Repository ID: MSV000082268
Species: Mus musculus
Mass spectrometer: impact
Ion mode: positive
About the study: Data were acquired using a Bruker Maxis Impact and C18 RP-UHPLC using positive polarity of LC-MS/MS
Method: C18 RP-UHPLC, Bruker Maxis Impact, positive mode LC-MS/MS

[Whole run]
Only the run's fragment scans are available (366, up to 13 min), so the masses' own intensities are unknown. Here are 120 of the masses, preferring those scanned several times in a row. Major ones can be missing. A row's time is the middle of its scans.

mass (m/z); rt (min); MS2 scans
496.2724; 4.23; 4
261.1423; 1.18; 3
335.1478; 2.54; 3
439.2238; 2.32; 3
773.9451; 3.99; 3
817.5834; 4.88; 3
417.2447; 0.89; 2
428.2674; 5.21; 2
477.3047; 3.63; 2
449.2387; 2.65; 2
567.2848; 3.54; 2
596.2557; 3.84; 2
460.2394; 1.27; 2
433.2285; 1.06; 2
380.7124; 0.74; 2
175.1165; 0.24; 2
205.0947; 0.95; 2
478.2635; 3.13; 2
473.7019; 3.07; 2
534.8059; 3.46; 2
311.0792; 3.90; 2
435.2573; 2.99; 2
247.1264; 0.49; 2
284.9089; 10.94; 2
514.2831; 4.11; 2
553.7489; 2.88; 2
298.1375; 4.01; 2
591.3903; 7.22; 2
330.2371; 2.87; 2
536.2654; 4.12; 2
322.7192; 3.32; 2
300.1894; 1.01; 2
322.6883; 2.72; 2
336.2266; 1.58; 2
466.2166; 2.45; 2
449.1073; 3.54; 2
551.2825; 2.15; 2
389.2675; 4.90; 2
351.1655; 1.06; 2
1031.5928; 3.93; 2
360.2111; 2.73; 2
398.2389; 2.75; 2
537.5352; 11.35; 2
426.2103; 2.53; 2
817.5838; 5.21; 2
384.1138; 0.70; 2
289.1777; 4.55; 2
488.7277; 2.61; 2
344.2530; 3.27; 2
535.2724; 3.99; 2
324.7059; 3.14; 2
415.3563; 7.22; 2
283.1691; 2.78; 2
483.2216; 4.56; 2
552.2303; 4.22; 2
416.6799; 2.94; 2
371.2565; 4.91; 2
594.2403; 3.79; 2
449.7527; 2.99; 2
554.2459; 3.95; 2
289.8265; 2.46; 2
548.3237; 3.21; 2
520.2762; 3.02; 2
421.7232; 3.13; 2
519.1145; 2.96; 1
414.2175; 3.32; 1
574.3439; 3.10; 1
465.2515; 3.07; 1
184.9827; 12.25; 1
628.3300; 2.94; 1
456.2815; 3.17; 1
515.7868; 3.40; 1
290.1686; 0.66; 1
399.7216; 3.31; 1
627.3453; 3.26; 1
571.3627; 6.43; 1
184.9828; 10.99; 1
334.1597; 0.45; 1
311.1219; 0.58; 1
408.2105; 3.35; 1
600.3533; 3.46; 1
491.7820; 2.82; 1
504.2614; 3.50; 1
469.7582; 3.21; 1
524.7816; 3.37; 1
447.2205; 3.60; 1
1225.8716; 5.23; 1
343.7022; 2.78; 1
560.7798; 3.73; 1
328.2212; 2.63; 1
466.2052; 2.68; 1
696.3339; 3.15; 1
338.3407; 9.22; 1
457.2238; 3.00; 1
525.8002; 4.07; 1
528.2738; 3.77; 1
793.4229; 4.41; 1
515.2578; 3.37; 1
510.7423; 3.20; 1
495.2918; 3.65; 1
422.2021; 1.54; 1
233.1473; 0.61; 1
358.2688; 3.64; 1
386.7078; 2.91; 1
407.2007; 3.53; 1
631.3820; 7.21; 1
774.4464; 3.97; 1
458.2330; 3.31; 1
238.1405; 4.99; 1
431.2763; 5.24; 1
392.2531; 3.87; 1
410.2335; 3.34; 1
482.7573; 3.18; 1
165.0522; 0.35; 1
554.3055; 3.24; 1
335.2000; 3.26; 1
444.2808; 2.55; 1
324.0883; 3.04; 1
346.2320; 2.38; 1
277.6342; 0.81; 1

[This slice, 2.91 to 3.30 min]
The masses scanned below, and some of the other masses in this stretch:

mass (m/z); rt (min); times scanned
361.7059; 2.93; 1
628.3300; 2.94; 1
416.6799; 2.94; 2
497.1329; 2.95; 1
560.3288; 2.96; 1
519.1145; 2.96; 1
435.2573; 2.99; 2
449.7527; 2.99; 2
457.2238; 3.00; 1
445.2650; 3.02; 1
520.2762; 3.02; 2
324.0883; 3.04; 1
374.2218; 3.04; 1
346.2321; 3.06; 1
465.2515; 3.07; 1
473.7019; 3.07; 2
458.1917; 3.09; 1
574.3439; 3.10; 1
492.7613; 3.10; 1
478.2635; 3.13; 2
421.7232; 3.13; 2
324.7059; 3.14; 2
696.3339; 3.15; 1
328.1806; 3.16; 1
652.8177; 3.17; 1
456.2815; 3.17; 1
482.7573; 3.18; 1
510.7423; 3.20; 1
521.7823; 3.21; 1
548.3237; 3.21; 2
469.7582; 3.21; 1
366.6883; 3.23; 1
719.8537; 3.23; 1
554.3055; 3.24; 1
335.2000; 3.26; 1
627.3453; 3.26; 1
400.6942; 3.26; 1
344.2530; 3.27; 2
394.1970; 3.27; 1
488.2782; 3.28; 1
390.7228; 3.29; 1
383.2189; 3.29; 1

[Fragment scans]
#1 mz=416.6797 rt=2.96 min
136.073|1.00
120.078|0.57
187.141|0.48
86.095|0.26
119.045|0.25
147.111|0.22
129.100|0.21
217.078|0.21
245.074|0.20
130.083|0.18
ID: Low-mass fragments fit 86.095 C5H12N+. Possible markers: 86.095 (leucine or isoleucine immonium). No confident formula. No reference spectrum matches.

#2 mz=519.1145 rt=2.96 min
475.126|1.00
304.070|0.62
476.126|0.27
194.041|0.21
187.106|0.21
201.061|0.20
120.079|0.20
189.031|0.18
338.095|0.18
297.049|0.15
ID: Ion C20H24N4NaO9S+, likely [M+Na]+ of C20H24N4O9S; structure open. Estimated probability 0.74. Class: Carboxylic acids and derivatives. This ion alone may not settle the call.

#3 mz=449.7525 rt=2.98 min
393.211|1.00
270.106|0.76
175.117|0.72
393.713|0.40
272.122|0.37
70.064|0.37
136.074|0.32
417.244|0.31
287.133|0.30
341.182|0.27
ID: Low-mass fragments fit 70.064 C4H8N+. Possible markers: 70.064 (proline immonium). No confident formula. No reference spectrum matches.

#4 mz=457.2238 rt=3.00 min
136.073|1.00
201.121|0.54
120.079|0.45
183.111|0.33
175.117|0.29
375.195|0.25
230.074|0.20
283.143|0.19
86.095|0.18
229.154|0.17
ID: Low-mass fragments fit 86.095 C5H12N+. No confident formula. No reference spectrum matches.

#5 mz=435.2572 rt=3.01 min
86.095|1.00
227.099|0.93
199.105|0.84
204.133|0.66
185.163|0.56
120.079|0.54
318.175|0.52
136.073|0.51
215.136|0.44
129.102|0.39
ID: Low-mass fragments fit 86.095 C5H12N+. Possible markers: 86.095 (leucine or isoleucine immonium). No confident formula. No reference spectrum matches.

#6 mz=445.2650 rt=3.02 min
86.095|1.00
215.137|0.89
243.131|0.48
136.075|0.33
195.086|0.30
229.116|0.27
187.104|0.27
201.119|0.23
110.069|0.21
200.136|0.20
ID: Ion C20H37N4O7+, likely [M+H]+ of C20H36N4O7; structure open. Estimated probability 0.82.
Peaks:
243.131 C11H19N2O4+
229.116 C10H17N2O4+
215.137 C10H19N2O3+
201.119 C9H17N2O3+
200.136 C9H18N3O2+
195.086 C8H11N4O2+
187.104 C8H15N2O3+
110.069 C5H8N3+
86.095 C5H12N+

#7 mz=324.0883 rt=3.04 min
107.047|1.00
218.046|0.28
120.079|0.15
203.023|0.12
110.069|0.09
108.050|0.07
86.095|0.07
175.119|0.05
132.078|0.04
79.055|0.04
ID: Ion formula probably C15H18NO5S+. Estimated probability 0.77.
Peaks:
218.046 C8H12NO4S+
132.078 C9H10N+
107.047 C7H7O+
86.095 C5H12N+
79.055 C6H7+

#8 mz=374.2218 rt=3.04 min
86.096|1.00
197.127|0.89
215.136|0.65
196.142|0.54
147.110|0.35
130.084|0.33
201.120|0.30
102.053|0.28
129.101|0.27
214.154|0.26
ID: Low-mass fragments fit 102.053 C4H8NO2+, 86.096 C5H12N+. Possible markers: 86.096 (leucine or isoleucine immonium). No confident formula. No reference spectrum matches.

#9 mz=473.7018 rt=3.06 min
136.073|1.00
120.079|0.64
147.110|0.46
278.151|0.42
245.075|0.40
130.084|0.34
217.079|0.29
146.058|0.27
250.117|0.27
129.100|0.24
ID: No confident formula. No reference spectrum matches.

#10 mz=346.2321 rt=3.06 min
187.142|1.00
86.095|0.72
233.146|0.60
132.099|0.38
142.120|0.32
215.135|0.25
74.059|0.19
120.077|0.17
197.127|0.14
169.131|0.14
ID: [M+H]+ of C16H31N3O5; a weak lead is Thr-Leu-Ile, CCC(C)C(NC(=O)C(CC(C)C)NC(=O)C(N)C(C)O)C(=O)O or something close to it. Estimated probability 0.52. Class: Polypeptides.
Peaks:
233.146 C10H21N2O4+
215.135 C10H19N2O3+
197.127 C10H17N2O2+
187.142 C9H19N2O2+
169.131 C9H17N2O+
142.120 C8H16NO+
132.099 C6H14NO2+
86.095 C5H12N+
74.059 C3H8NO+

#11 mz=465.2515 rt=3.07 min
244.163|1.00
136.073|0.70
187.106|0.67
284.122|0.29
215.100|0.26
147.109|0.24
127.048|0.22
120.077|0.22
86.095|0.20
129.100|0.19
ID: Low-mass fragments fit 86.095 C5H12N+. Possible markers: 86.095 (leucine or isoleucine immonium). No confident formula. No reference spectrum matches.

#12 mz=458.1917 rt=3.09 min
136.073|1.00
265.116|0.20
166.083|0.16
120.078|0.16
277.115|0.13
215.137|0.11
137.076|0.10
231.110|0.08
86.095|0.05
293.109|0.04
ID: [M+H]+ of C23H27N3O7; a weak lead is Tyr-Glu-Phe, NC(Cc1ccc(O)cc1)C(=O)NC(CCC(=O)O)C(=O)NC(Cc1ccccc1)C(=O)O or something close to it. Estimated probability 0.63.
Peaks:
293.109 C14H17N2O5+
277.115 C14H17N2O4+
265.116 C13H17N2O4+
231.110 C13H15N2O2+
215.137 C10H19N2O3+
166.083 C9H12NO2+
86.095 C5H12N+

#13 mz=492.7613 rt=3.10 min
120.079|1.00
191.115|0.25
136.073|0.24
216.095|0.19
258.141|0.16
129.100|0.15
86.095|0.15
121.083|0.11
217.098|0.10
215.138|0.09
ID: Low-mass fragments fit 86.095 C5H12N+. No confident formula. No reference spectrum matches.

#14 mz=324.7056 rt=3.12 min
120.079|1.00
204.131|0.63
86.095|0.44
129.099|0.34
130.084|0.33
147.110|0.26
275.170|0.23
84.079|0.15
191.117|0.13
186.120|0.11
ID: Low-mass fragments fit 86.095 C5H12N+, 84.079 C5H10N+. Possible markers: 86.095 (leucine or isoleucine immonium). No confident formula. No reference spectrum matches.

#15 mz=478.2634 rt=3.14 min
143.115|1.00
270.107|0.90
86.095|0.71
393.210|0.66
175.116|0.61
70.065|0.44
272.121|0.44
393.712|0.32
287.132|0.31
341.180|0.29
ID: Ion C23H36N5O6+, likely [M+H]+ of C23H35N5O6; structure open. This scan alone may not settle the call. Estimated probability 0.82.
Peaks:
393.210 C19H29N4O5+ (C4H7NO lost)
287.132 C11H19N4O5+
272.121 C11H18N3O5+
175.116 C6H15N4O2+
143.115 C7H15N2O+
86.095 C5H12N+
70.065 C4H8N+
Ranked candidates for C23H35N5O6 [M+H]+:
CC(C)CC(NC(=O)C(CCC(N)=O)NC(=O)C(C)NC(=O)C(N)Cc1ccccc1)C(=O)O (in silico) 11%
other 89%

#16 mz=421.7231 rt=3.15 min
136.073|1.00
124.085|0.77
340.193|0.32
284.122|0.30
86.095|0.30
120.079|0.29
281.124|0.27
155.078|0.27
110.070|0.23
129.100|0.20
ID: Low-mass fragments fit 86.095 C5H12N+. Possible markers: 86.095 (leucine or isoleucine immonium). No confident formula. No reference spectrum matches.

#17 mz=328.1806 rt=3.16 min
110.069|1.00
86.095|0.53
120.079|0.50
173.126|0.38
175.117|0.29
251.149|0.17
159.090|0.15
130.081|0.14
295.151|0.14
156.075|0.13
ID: Low-mass fragments fit 86.095 C5H12N+. Possible markers: 86.095 (leucine or isoleucine immonium). No confident formula. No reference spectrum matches.

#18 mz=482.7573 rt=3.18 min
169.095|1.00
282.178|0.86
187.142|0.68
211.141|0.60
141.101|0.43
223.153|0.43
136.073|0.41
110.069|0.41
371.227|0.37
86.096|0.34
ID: Low-mass fragments fit 86.096 C5H12N+. Possible markers: 86.096 (leucine or isoleucine immonium). No confident formula. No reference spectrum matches.

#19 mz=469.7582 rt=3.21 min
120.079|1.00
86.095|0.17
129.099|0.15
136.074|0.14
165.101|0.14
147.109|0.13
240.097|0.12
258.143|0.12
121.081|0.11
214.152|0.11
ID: Low-mass fragments fit 86.095 C5H12N+. Possible markers: 86.095 (leucine or isoleucine immonium). No confident formula. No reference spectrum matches.

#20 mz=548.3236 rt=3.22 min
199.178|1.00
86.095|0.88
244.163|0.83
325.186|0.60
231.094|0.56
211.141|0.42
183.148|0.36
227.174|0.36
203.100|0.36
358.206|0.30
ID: Low-mass fragments fit 86.095 C5H12N+. Possible markers: 86.095 (leucine or isoleucine immonium). No confident formula. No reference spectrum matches.

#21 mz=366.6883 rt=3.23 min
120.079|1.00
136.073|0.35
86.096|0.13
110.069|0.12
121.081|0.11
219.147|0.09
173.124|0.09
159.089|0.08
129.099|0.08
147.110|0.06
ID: Low-mass fragments fit 86.096 C5H12N+. No confident formula. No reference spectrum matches.

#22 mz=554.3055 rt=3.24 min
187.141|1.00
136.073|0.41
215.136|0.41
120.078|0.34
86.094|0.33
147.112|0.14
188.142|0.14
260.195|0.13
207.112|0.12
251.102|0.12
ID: Low-mass fragments fit 86.094 C5H12N+. Possible markers: 86.094 (leucine or isoleucine immonium). No confident formula. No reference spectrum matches.

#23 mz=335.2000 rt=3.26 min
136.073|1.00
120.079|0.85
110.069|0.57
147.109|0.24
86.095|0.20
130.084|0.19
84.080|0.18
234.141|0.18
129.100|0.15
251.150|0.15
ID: Low-mass fragments fit 86.095 C5H12N+, 84.080 C5H10N+. Possible markers: 86.095 (leucine or isoleucine immonium), 84.080 (lysine or pipecolate immonium). No confident formula. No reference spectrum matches.

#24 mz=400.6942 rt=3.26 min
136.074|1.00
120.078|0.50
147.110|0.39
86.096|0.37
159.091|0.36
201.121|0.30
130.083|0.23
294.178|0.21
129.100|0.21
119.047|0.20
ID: Low-mass fragments fit 86.096 C5H12N+. Possible markers: 86.096 (leucine or isoleucine immonium). No confident formula. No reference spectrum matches.

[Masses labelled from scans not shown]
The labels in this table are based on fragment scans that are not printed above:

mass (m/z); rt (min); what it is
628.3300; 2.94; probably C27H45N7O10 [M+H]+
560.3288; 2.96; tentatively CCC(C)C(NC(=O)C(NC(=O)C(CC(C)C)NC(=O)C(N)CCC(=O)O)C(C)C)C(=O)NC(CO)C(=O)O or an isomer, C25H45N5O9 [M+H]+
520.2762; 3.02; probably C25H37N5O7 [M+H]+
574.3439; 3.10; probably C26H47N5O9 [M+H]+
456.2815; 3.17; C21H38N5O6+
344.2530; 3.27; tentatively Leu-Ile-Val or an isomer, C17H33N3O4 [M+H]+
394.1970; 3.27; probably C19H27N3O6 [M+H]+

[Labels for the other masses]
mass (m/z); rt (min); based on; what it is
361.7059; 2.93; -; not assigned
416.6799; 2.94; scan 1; not assigned
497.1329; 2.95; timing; probably [M+H]+ of the molecule that gives 519.1145 (C20H24N4O9S)
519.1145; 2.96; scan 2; probably C20H24N4O9S [M+Na]+
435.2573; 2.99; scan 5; not assigned
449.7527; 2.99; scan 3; not assigned
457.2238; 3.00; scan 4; not assigned
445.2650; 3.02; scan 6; probably C20H36N4O7 [M+H]+
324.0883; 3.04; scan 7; tentatively C15H18NO5S+
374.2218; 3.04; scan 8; not assigned
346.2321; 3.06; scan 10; tentatively Thr-Leu-Ile or an isomer, C16H31N3O5 [M+H]+
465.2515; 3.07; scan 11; not assigned
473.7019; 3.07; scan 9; not assigned
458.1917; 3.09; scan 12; tentatively Tyr-Glu-Phe or an isomer, C23H27N3O7 [M+H]+
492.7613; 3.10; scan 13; not assigned
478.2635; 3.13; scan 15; probably C23H35N5O6 [M+H]+
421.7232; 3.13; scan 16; not assigned
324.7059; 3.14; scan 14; not assigned
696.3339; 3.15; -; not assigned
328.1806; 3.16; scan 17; not assigned
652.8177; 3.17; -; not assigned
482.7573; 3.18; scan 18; not assigned
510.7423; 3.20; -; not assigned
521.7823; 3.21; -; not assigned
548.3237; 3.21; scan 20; not assigned
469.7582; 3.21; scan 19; not assigned
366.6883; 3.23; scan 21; not assigned
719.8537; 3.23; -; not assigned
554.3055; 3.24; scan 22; not assigned
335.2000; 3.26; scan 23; not assigned
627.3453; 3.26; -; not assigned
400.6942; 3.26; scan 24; not assigned
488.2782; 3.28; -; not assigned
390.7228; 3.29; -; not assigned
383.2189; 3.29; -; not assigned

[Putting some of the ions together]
- At 2.96 min, 2 masses probably come from one molecule, C20H24N4O9S: 519.1145 [M+Na]+ and 497.1329 [M+H]+.